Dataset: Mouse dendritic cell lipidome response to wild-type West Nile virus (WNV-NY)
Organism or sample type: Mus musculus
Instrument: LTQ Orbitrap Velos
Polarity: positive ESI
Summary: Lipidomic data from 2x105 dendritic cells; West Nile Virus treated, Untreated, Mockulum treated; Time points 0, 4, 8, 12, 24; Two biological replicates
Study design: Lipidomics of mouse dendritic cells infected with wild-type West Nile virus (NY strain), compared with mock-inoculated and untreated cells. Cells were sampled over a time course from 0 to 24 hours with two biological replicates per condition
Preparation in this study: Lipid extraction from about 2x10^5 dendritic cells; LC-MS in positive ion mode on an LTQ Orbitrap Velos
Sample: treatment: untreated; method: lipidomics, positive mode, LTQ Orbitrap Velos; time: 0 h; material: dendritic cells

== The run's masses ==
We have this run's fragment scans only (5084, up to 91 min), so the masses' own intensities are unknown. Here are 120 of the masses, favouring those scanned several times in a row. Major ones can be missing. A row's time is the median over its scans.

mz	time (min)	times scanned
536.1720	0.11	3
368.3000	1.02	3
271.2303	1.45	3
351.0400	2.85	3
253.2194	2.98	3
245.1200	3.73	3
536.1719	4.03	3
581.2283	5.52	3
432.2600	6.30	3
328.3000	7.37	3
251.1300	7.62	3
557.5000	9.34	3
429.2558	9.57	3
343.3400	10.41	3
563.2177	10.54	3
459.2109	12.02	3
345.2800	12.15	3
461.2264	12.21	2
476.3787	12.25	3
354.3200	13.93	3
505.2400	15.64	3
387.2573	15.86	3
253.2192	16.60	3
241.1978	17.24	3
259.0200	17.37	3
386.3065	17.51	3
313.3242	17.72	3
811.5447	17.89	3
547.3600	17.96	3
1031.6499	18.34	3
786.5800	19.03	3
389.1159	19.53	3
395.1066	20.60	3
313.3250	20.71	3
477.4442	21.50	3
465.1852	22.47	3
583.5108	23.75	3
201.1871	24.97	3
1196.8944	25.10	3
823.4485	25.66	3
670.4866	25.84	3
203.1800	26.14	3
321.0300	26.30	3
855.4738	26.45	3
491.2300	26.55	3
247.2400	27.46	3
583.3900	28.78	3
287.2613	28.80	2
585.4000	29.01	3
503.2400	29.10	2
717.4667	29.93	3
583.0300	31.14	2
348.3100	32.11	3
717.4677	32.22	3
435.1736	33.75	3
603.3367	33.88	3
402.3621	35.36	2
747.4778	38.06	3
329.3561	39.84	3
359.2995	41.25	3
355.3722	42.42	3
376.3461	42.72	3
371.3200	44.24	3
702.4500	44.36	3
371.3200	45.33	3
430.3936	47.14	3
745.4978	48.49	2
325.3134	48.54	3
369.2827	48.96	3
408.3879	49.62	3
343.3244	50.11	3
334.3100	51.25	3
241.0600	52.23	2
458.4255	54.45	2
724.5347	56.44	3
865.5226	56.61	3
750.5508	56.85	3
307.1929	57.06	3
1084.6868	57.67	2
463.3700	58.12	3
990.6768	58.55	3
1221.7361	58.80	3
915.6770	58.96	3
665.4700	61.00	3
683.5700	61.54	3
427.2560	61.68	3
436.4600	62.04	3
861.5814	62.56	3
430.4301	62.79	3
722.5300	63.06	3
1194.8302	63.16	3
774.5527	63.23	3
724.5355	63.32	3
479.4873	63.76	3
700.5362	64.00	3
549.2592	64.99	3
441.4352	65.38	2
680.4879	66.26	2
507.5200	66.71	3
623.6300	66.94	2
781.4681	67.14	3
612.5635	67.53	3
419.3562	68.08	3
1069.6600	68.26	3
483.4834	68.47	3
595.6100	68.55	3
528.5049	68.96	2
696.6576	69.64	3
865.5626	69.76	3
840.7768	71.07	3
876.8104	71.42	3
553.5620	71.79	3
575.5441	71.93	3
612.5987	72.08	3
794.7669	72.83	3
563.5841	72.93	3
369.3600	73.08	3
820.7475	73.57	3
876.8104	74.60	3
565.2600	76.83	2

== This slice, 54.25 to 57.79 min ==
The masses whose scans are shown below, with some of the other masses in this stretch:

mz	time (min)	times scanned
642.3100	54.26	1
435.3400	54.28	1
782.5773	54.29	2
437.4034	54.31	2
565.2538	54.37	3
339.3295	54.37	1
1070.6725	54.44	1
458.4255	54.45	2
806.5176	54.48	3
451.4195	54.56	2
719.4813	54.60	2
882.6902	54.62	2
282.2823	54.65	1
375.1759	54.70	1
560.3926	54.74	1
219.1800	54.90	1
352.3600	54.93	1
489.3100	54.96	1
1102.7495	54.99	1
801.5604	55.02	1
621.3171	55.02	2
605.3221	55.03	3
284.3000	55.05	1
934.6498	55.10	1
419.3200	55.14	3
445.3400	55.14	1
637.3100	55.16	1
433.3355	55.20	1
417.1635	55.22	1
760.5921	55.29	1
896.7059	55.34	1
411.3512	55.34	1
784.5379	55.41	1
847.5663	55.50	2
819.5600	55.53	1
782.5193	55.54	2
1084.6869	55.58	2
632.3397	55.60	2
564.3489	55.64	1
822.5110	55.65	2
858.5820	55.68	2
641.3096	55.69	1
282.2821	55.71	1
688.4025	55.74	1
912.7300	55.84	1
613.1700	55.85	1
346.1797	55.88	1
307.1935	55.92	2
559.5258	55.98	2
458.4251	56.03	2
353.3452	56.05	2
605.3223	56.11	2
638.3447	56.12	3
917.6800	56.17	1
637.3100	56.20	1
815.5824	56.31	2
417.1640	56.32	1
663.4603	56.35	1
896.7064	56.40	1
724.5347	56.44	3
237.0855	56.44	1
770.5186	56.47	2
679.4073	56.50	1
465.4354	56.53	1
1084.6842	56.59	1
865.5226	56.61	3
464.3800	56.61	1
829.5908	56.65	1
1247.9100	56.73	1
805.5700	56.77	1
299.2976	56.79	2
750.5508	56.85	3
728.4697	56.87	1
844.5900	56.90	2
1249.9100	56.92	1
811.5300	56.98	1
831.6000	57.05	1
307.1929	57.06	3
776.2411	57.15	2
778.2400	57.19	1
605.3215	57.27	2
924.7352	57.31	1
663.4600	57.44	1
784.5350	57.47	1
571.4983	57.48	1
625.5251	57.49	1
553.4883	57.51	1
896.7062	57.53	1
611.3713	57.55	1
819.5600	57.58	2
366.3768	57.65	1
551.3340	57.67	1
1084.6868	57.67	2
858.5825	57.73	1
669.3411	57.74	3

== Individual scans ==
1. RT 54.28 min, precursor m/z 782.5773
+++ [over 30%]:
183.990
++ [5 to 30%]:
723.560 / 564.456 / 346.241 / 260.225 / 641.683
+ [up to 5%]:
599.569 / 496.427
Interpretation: Ion formula probably C44H81NO8P+.

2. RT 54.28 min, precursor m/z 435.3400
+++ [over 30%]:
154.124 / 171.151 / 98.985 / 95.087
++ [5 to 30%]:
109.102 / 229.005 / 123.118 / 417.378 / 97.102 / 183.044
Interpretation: Small ions: 97.102 C7H13+.

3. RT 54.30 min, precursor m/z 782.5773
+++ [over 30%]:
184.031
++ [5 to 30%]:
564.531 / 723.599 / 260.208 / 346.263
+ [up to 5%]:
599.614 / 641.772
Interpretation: Fragments: 599.614 C42H79O+, 346.263 C18H36NO5+. Tentatively the lipid PC 36:4 (C44H80NO8P, [M+H]+).

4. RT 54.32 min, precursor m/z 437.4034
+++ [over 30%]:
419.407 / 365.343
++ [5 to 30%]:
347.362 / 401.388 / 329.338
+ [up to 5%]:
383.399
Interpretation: Composition C28H53O3+; not identified further. A better scan would help confirm this. Some main peaks are unassigned, so the spectrum may be mixed.

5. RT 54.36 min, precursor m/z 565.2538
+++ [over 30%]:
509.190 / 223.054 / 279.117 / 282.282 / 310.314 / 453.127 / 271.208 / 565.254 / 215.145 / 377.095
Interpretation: Precursor loses C4H8 to 509.190. Peaks explained: 509.190 C25H35O7P2+, 453.127 C21H27O7P2+, 271.208 C19H27O+. Ion formula probably C29H43O7P2+.

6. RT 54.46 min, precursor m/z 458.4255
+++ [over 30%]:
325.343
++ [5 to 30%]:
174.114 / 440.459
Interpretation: Composition C27H56NO4+; not identified further. A better scan would help confirm this.

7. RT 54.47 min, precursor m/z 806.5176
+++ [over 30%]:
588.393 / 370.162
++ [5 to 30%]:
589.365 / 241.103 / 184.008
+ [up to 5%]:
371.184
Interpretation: Ion C48H69N3NaO6+, likely [M+Na]+ of C48H69N3O6; structure open. Likely class: Benzene and substituted derivatives. A better scan would help confirm this.

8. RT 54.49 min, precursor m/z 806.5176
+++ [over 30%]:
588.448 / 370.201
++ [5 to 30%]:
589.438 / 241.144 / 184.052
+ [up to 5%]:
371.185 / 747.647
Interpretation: Ion C48H69N3NaO6+, likely [M+Na]+ of C48H69N3O6; structure open. Likely class: Benzene and substituted derivatives. A better scan would help confirm this.

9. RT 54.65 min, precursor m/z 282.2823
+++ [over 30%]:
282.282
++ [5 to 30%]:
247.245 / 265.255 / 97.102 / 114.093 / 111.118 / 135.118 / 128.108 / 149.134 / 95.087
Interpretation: Precursor loses NH3 to 265.255, H2O + NH3 to 247.245. Assigned ions: 265.255 C18H33O+, 247.245 C18H31+, 97.102 C7H13+. Tentatively the lipid FA 18:1 amide (C18H35NO, [M+H]+).

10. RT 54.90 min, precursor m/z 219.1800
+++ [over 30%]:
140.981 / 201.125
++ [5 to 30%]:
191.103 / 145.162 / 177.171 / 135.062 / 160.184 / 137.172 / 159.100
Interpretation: Precursor loses C2H2O to 177.171. Small ions: 160.184 C8H22N3+.

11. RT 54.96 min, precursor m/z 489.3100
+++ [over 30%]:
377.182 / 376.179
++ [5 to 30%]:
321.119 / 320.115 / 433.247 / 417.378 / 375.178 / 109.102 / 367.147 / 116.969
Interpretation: Precursor loses C4H8 to 433.247. Ion formula probably C29H44O4P+. The selected precursor is its M+2 isotope peak.

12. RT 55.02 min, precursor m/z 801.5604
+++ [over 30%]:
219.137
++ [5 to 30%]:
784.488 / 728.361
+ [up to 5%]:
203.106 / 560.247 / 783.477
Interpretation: Ion C48H73N4O6+, likely [M+NH4]+ of C48H69N3O6; structure open. Another ion of the same compound would help confirm this.

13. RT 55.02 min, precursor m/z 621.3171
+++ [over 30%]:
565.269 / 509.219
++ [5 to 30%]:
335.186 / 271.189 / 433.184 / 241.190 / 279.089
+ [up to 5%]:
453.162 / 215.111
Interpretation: Composition C33H51O7P2+; not identified further. A better scan would help confirm this.

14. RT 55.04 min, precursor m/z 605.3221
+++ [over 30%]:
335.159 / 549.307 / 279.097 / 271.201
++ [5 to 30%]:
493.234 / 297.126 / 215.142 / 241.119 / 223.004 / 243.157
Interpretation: Likely Bis (2,4-di-tert-butylphenyl) pentaerythritol diphosphite, CC(C)(C)c1ccc(OP2OCC3(CO2)COP(Oc2ccc(C(C)(C)C)cc2C(C)(C)C)OC3)c(C(C)(C)C)c1 (C33H50O6P2, [M+H]+). Likely class: Benzene and substituted derivatives. A better scan would help confirm this.
Candidates for C33H50O6P2 [M+H]+, with the chance of each: Bis (2,4-di-tert-butylphenyl) pentaerythritol diphosphite, CC(C)(C)c1ccc(OP2OCC3(CO2)COP(Oc2ccc(C(C)(C)C)cc2C(C)(C)C)OC3)c(C(C)(C)C)c1 0.73; none of these 0.27

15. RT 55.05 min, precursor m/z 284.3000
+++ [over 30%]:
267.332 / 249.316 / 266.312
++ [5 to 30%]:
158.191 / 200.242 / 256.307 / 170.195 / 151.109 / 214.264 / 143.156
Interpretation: Not annotated.

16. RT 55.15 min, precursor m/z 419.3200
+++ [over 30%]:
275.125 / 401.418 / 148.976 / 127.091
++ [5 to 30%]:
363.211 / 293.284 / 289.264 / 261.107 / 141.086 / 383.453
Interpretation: Ion formula probably C26H43O4+. A better scan would help confirm this. Some main peaks are unassigned, so the spectrum may be mixed.

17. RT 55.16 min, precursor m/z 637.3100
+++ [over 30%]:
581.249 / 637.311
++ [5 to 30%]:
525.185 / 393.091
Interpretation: Precursor loses C4H8 to 581.249. Formula candidates: C29H49O15+, score 0.35.

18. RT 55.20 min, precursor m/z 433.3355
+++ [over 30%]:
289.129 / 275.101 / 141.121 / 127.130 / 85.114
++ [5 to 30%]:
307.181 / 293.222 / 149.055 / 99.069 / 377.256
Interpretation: Ion formula probably C25H46NaO4+. Another ion of the same compound would help confirm this. Some main peaks are unassigned, so the spectrum may be mixed.

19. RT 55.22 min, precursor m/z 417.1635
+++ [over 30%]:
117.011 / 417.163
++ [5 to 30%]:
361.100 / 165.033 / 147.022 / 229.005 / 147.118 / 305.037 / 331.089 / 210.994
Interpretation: Precursor loses C4H8 to 361.100. Fragment formulas: 361.100 C15H23O6P2+, 229.005 C5H11O6P2+, 147.118 C11H15+, 147.022 C5H8O3P+. Tentatively CC(C)(C)c1ccc(OP2OCC3(COP(O)OC3)CO2)c(C(C)(C)C)c1 or a related isomer (C19H30O6P2, [M+H]+).
Candidates for C19H30O6P2 [M+H]+, with the chance of each: CC(C)(C)c1ccc(OP2OCC3(COP(O)OC3)CO2)c(C(C)(C)C)c1 0.35; CC(C)(C)c1cccc(C(C)(C)C)c1OP1OCC2(COP(O)OC2)CO1 (in silico) 0.03; none of these 0.62

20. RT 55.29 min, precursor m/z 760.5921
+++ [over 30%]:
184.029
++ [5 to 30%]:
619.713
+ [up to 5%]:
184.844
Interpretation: Ion formula probably C42H83NO8P+.

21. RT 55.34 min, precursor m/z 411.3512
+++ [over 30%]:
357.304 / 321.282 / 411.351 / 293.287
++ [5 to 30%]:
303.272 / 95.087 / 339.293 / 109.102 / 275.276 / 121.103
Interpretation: Fragment formulas: 357.304 C21H41O4+, 321.282 C21H37O2+, 293.287 C20H37O+, 95.087 C7H11+. Ion formula probably C25H47O4+.

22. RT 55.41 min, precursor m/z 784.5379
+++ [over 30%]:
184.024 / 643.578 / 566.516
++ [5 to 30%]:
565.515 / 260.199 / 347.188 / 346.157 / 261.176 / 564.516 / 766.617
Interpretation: Ion formula probably C48H70N3O6+. Another ion of the same compound would help confirm this.

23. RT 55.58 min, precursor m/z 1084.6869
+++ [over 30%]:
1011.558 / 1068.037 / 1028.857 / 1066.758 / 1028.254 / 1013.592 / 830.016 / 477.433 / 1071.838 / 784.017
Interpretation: Not annotated.

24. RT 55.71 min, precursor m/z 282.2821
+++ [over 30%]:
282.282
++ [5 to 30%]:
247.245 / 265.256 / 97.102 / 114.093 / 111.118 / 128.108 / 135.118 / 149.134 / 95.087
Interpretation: Precursor loses NH3 to 265.256, H2O + NH3 to 247.245. Peaks explained: 265.256 C18H33O+, 247.245 C18H31+, 114.093 C6H12NO+, 97.102 C7H13+. Tentatively the lipid FA 18:1 amide (C18H35NO, [M+H]+).

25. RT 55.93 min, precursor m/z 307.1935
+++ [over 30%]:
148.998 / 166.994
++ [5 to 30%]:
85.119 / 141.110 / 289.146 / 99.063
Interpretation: Composition C18H27O4+; not identified further. A better scan would help confirm this. Some main peaks are unassigned, so the spectrum may be mixed.

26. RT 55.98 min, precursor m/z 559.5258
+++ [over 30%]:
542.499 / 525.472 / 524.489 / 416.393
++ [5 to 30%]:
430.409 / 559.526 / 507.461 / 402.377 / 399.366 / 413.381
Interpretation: Precursor loses NH3 to 542.499, H2O + NH3 to 524.489. Assigned product ions: 542.499 C36H64NO2+, 524.489 C36H62NO+, 430.409 C29H52NO+, 416.393 C28H50NO+, 402.377 C27H48NO+, 399.366 C28H47O+. Ion formula probably C36H67N2O2+.

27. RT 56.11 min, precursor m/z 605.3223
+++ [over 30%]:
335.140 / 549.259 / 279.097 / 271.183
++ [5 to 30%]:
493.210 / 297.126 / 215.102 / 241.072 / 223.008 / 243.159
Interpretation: Precursor loses C4H8 to 549.259. Composition C33H51O6P2+; not identified further. Likely class: Benzene and substituted derivatives. A better scan would help confirm this.

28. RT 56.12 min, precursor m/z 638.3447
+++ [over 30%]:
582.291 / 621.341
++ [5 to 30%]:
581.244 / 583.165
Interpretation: Ion formula probably C33H54NO7P2+. Another ion of the same compound would help confirm this.

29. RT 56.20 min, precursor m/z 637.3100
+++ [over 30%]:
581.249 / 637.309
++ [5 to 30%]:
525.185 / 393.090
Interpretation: Precursor loses C4H8 to 581.249. Formula candidates: C29H49O15+, score 0.40.

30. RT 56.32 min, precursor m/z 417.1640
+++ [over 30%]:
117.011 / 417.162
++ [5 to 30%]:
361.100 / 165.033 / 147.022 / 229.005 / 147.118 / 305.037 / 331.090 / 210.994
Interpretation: Precursor loses C4H8 to 361.100. Assigned product ions: 361.100 C15H23O6P2+, 147.022 C5H8O3P+. Tentatively CC(C)(C)c1ccc(OP2OCC3(COP(O)OC3)CO2)c(C(C)(C)C)c1 or a related isomer (C19H30O6P2, [M+H]+).
Candidates for C19H30O6P2 [M+H]+, with the chance of each: CC(C)(C)c1ccc(OP2OCC3(COP(O)OC3)CO2)c(C(C)(C)C)c1 0.35; CC(C)(C)c1cccc(C(C)(C)C)c1OP1OCC2(COP(O)OC2)CO1 (in silico) 0.03; none of these 0.62

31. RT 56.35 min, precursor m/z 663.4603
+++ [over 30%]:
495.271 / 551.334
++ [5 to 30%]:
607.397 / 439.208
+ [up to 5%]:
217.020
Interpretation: Precursor loses C4H8 to 607.397. Assigned product ions: 607.397 C38H56O4P+, 551.334 C34H48O4P+, 495.271 C30H40O4P+. Likely Tris(2,4-di-tert-butylphenyl)phosphate, CC(C)(C)c1ccc(OP(=O)(Oc2ccc(C(C)(C)C)cc2C(C)(C)C)Oc2ccc(C(C)(C)C)cc2C(C)(C)C)c(C(C)(C)C)c1 (C42H63O4P, [M+H]+). Likely class: Organic phosphoric acids and derivatives.
Candidates for C42H63O4P [M+H]+, with the chance of each: Tris(2,4-di-tert-butylphenyl)phosphate, CC(C)(C)c1ccc(OP(=O)(Oc2ccc(C(C)(C)C)cc2C(C)(C)C)Oc2ccc(C(C)(C)C)cc2C(C)(C)C)c(C(C)(C)C)c1 0.80; tris(3,5-ditert-butylphenyl) phosphate, CC(C)(C)c1cc(OP(=O)(Oc2cc(C(C)(C)C)cc(C(C)(C)C)c2)Oc2cc(C(C)(C)C)cc(C(C)(C)C)c2)cc(C(C)(C)C)c1 0.04; none of these 0.16

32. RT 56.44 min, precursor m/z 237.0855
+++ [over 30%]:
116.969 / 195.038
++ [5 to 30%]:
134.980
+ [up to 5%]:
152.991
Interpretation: Likely calcium adduct ion: CaC8H21O3S+.

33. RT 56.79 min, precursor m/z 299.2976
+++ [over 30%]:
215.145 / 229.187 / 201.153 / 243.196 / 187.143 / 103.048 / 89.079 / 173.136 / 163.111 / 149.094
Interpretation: Composition C19H39O2+; not identified further. A better scan would help confirm this. Some main peaks are unassigned, so the spectrum may be mixed.

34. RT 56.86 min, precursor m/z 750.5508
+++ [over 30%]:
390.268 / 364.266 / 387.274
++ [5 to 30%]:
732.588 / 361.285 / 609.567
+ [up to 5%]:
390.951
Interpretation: Composition C43H77NO7P+; not identified further. Likely class: Glycerophospholipids. A better scan would help confirm this.

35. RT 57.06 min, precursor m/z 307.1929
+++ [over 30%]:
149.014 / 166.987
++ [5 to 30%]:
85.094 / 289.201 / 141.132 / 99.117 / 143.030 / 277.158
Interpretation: Ion formula probably C18H27O4+. A better scan would help confirm this. Some main peaks are unassigned, so the spectrum may be mixed.

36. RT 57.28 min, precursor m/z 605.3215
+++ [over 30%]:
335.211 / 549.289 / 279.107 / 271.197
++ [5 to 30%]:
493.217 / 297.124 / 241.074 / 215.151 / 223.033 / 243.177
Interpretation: Likely Bis (2,4-di-tert-butylphenyl) pentaerythritol diphosphite, CC(C)(C)c1ccc(OP2OCC3(CO2)COP(Oc2ccc(C(C)(C)C)cc2C(C)(C)C)OC3)c(C(C)(C)C)c1 (C33H50O6P2, [M+H]+). Likely class: Benzene and substituted derivatives. A better scan would help confirm this.
Candidates for C33H50O6P2 [M+H]+, with the chance of each: Bis (2,4-di-tert-butylphenyl) pentaerythritol diphosphite, CC(C)(C)c1ccc(OP2OCC3(CO2)COP(Oc2ccc(C(C)(C)C)cc2C(C)(C)C)OC3)c(C(C)(C)C)c1 0.73; none of these 0.27

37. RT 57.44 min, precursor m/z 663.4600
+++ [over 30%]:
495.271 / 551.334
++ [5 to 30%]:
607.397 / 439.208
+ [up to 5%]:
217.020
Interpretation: Precursor loses C4H8 to 607.397. Assigned ions: 607.397 C38H56O4P+, 551.334 C34H48O4P+, 495.271 C30H40O4P+, 439.208 C26H32O4P+. Likely Tris(2,4-di-tert-butylphenyl)phosphate, CC(C)(C)c1ccc(OP(=O)(Oc2ccc(C(C)(C)C)cc2C(C)(C)C)Oc2ccc(C(C)(C)C)cc2C(C)(C)C)c(C(C)(C)C)c1 (C42H63O4P, [M+H]+).
Candidates for C42H63O4P [M+H]+, with the chance of each: Tris(2,4-di-tert-butylphenyl)phosphate, CC(C)(C)c1ccc(OP(=O)(Oc2ccc(C(C)(C)C)cc2C(C)(C)C)Oc2ccc(C(C)(C)C)cc2C(C)(C)C)c(C(C)(C)C)c1 0.80; tris(3,5-ditert-butylphenyl) phosphate, CC(C)(C)c1cc(OP(=O)(Oc2cc(C(C)(C)C)cc(C(C)(C)C)c2)Oc2cc(C(C)(C)C)cc(C(C)(C)C)c2)cc(C(C)(C)C)c1 0.04; none of these 0.16

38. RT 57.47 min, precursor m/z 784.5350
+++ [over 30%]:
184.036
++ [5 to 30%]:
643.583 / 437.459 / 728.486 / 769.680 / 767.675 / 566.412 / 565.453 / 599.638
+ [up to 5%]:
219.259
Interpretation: Ion formula probably C48H70N3O6+. Another ion of the same compound would help confirm this.

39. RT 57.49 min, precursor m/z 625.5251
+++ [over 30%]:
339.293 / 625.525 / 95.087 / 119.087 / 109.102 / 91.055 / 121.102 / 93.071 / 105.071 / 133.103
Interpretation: Ion C41H69O4+, likely [M+H-H2O]+ of C41H70O5; structure open. Likely class: Glycerolipids. A better scan would help confirm this.

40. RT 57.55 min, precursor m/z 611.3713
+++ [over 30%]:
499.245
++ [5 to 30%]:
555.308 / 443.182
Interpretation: Precursor loses C4H8 to 555.308. Fragments: 555.308 C36H44O3P+, 499.245 C32H36O3P+, 443.182 C28H28O3P+. Ion formula probably C40H52O3P+. Likely class: Benzene and substituted derivatives.
Candidates for C40H51O3P [M+H]+, with the chance of each: CC(C)(C)c1ccc(OP(Oc2ccc(-c3ccccc3)cc2)Oc2ccc(C(C)(C)C)cc2C(C)(C)C)c(C(C)(C)C)c1 (in silico) 0.10; none of these 0.90

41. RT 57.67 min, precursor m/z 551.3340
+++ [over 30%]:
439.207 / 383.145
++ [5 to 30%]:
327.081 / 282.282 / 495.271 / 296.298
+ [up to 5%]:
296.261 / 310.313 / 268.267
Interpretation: Ion C34H48O4P+, likely [M+H]+ of C34H47O4P; structure open. A better scan would help confirm this.
Candidates for C34H47O4P [M+H]+, with the chance of each: bis(2,4-ditert-butylphenyl) phenyl phosphate, CC(C)(C)c1ccc(OP(=O)(Oc2ccccc2)Oc2ccc(C(C)(C)C)cc2C(C)(C)C)c(C(C)(C)C)c1 0.44; none of these 0.56

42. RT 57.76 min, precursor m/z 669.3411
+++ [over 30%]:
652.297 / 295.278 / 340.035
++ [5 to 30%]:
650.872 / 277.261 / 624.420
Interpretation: Not annotated.

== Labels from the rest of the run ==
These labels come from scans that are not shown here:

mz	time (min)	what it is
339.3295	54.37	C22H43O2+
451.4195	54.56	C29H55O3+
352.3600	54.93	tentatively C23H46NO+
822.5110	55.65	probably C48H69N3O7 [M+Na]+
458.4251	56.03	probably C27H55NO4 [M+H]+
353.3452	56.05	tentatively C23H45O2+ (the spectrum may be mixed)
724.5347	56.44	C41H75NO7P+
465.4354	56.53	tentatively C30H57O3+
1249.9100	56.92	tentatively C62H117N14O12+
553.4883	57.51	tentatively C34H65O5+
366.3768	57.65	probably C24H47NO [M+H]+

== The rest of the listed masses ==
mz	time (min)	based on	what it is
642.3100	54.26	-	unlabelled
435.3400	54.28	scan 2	unlabelled
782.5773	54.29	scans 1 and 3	tentatively PC 36:4, C44H80NO8P [M+H]+
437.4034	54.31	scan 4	probably C28H53O3+ (the spectrum may be mixed)
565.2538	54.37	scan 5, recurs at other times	tentatively C29H43O7P2+ (perhaps background, or a peak's tail)
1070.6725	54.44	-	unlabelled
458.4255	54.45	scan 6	probably C27H56NO4+
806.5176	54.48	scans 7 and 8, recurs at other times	probably C48H69N3O6 [M+Na]+ (perhaps background, or a peak's tail)
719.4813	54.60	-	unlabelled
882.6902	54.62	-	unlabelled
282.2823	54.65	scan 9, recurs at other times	tentatively FA 18:1 amide, C18H35NO [M+H]+, usually a lab contaminant (perhaps background, or a peak's tail)
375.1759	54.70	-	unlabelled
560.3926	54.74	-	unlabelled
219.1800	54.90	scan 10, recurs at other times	unlabelled (perhaps background, or a peak's tail)
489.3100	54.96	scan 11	perhaps an isotope peak of C29H44O4P+
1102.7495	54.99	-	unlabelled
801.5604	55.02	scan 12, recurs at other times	probably C48H69N3O6 [M+NH4]+ (perhaps background, or a peak's tail)
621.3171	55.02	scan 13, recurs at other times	probably C33H51O7P2+ (perhaps background, or a peak's tail)
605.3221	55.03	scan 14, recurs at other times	likely Bis (2,4-di-tert-butylphenyl) pentaerythritol diphosphite, C33H50O6P2 [M+H]+, usually a lab contaminant (perhaps background, or a peak's tail)
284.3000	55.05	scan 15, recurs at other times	unlabelled (perhaps background, or a peak's tail)
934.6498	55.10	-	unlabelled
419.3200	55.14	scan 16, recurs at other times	tentatively C26H43O4+ (the spectrum may be mixed) (perhaps background, or a peak's tail)
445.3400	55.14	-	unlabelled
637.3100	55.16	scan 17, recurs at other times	unlabelled (perhaps background, or a peak's tail)
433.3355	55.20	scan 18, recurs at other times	tentatively C25H46NaO4+ (the spectrum may be mixed) (perhaps background, or a peak's tail)
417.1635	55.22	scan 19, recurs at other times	tentatively CC(C)(C)c1ccc(OP2OCC3(COP(O)OC3)CO2)c(C(C)(C)C)c1 or an isomer, C19H30O6P2 [M+H]+, usually a lab contaminant (perhaps background, or a peak's tail)
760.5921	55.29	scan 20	tentatively C42H83NO8P+
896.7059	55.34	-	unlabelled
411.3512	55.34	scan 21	tentatively C25H47O4+
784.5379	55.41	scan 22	tentatively C48H70N3O6+
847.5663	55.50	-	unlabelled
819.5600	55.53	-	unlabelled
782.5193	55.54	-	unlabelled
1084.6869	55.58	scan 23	unlabelled
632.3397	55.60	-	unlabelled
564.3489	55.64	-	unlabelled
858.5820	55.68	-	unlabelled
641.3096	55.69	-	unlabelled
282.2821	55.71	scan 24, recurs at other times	tentatively FA 18:1 amide, C18H35NO [M+H]+, usually a lab contaminant (perhaps background, or a peak's tail)
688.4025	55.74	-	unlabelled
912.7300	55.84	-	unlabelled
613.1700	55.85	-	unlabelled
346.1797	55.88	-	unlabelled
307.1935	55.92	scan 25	probably C18H27O4+ (the spectrum may be mixed)
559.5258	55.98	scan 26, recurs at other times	tentatively C36H67N2O2+ (perhaps background, or a peak's tail)
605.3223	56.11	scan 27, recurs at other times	probably C33H51O6P2+ (perhaps background, or a peak's tail)
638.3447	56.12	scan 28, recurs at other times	tentatively C33H54NO7P2+ (perhaps background, or a peak's tail)
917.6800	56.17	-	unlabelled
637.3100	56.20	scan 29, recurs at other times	unlabelled (perhaps background, or a peak's tail)
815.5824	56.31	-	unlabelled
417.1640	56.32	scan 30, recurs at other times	tentatively CC(C)(C)c1ccc(OP2OCC3(COP(O)OC3)CO2)c(C(C)(C)C)c1 or an isomer, C19H30O6P2 [M+H]+, usually a lab contaminant (perhaps background, or a peak's tail)
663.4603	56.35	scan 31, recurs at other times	likely Tris(2,4-di-tert-butylphenyl)phosphate, C42H63O4P [M+H]+, usually a lab contaminant (perhaps background, or a peak's tail)
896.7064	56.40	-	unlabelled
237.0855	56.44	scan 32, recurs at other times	probably a calcium adduct ion (perhaps background, or a peak's tail)
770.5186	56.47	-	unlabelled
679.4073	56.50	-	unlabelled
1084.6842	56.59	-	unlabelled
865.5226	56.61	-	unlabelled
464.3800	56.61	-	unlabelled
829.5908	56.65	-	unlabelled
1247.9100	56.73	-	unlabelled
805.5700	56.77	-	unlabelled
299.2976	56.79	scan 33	probably C19H39O2+ (the spectrum may be mixed)
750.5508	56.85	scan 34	probably C43H77NO7P+
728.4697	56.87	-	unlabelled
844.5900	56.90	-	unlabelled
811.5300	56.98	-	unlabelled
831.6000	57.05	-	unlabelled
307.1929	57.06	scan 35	tentatively C18H27O4+ (the spectrum may be mixed)
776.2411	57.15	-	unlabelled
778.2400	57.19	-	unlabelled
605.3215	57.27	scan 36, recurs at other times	likely Bis (2,4-di-tert-butylphenyl) pentaerythritol diphosphite, C33H50O6P2 [M+H]+, usually a lab contaminant (perhaps background, or a peak's tail)
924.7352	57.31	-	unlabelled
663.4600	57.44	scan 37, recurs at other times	likely Tris(2,4-di-tert-butylphenyl)phosphate, C42H63O4P [M+H]+, usually a lab contaminant (perhaps background, or a peak's tail)
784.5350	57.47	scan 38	tentatively C48H70N3O6+
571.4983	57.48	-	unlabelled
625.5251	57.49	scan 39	probably C41H70O5 [M+H-H2O]+
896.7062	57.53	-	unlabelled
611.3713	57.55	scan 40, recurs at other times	tentatively C40H52O3P+ (perhaps background, or a peak's tail)
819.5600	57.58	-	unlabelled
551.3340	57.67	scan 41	probably C34H47O4P [M+H]+
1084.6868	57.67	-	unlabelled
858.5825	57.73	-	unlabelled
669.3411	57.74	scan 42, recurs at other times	unlabelled (perhaps background, or a peak's tail)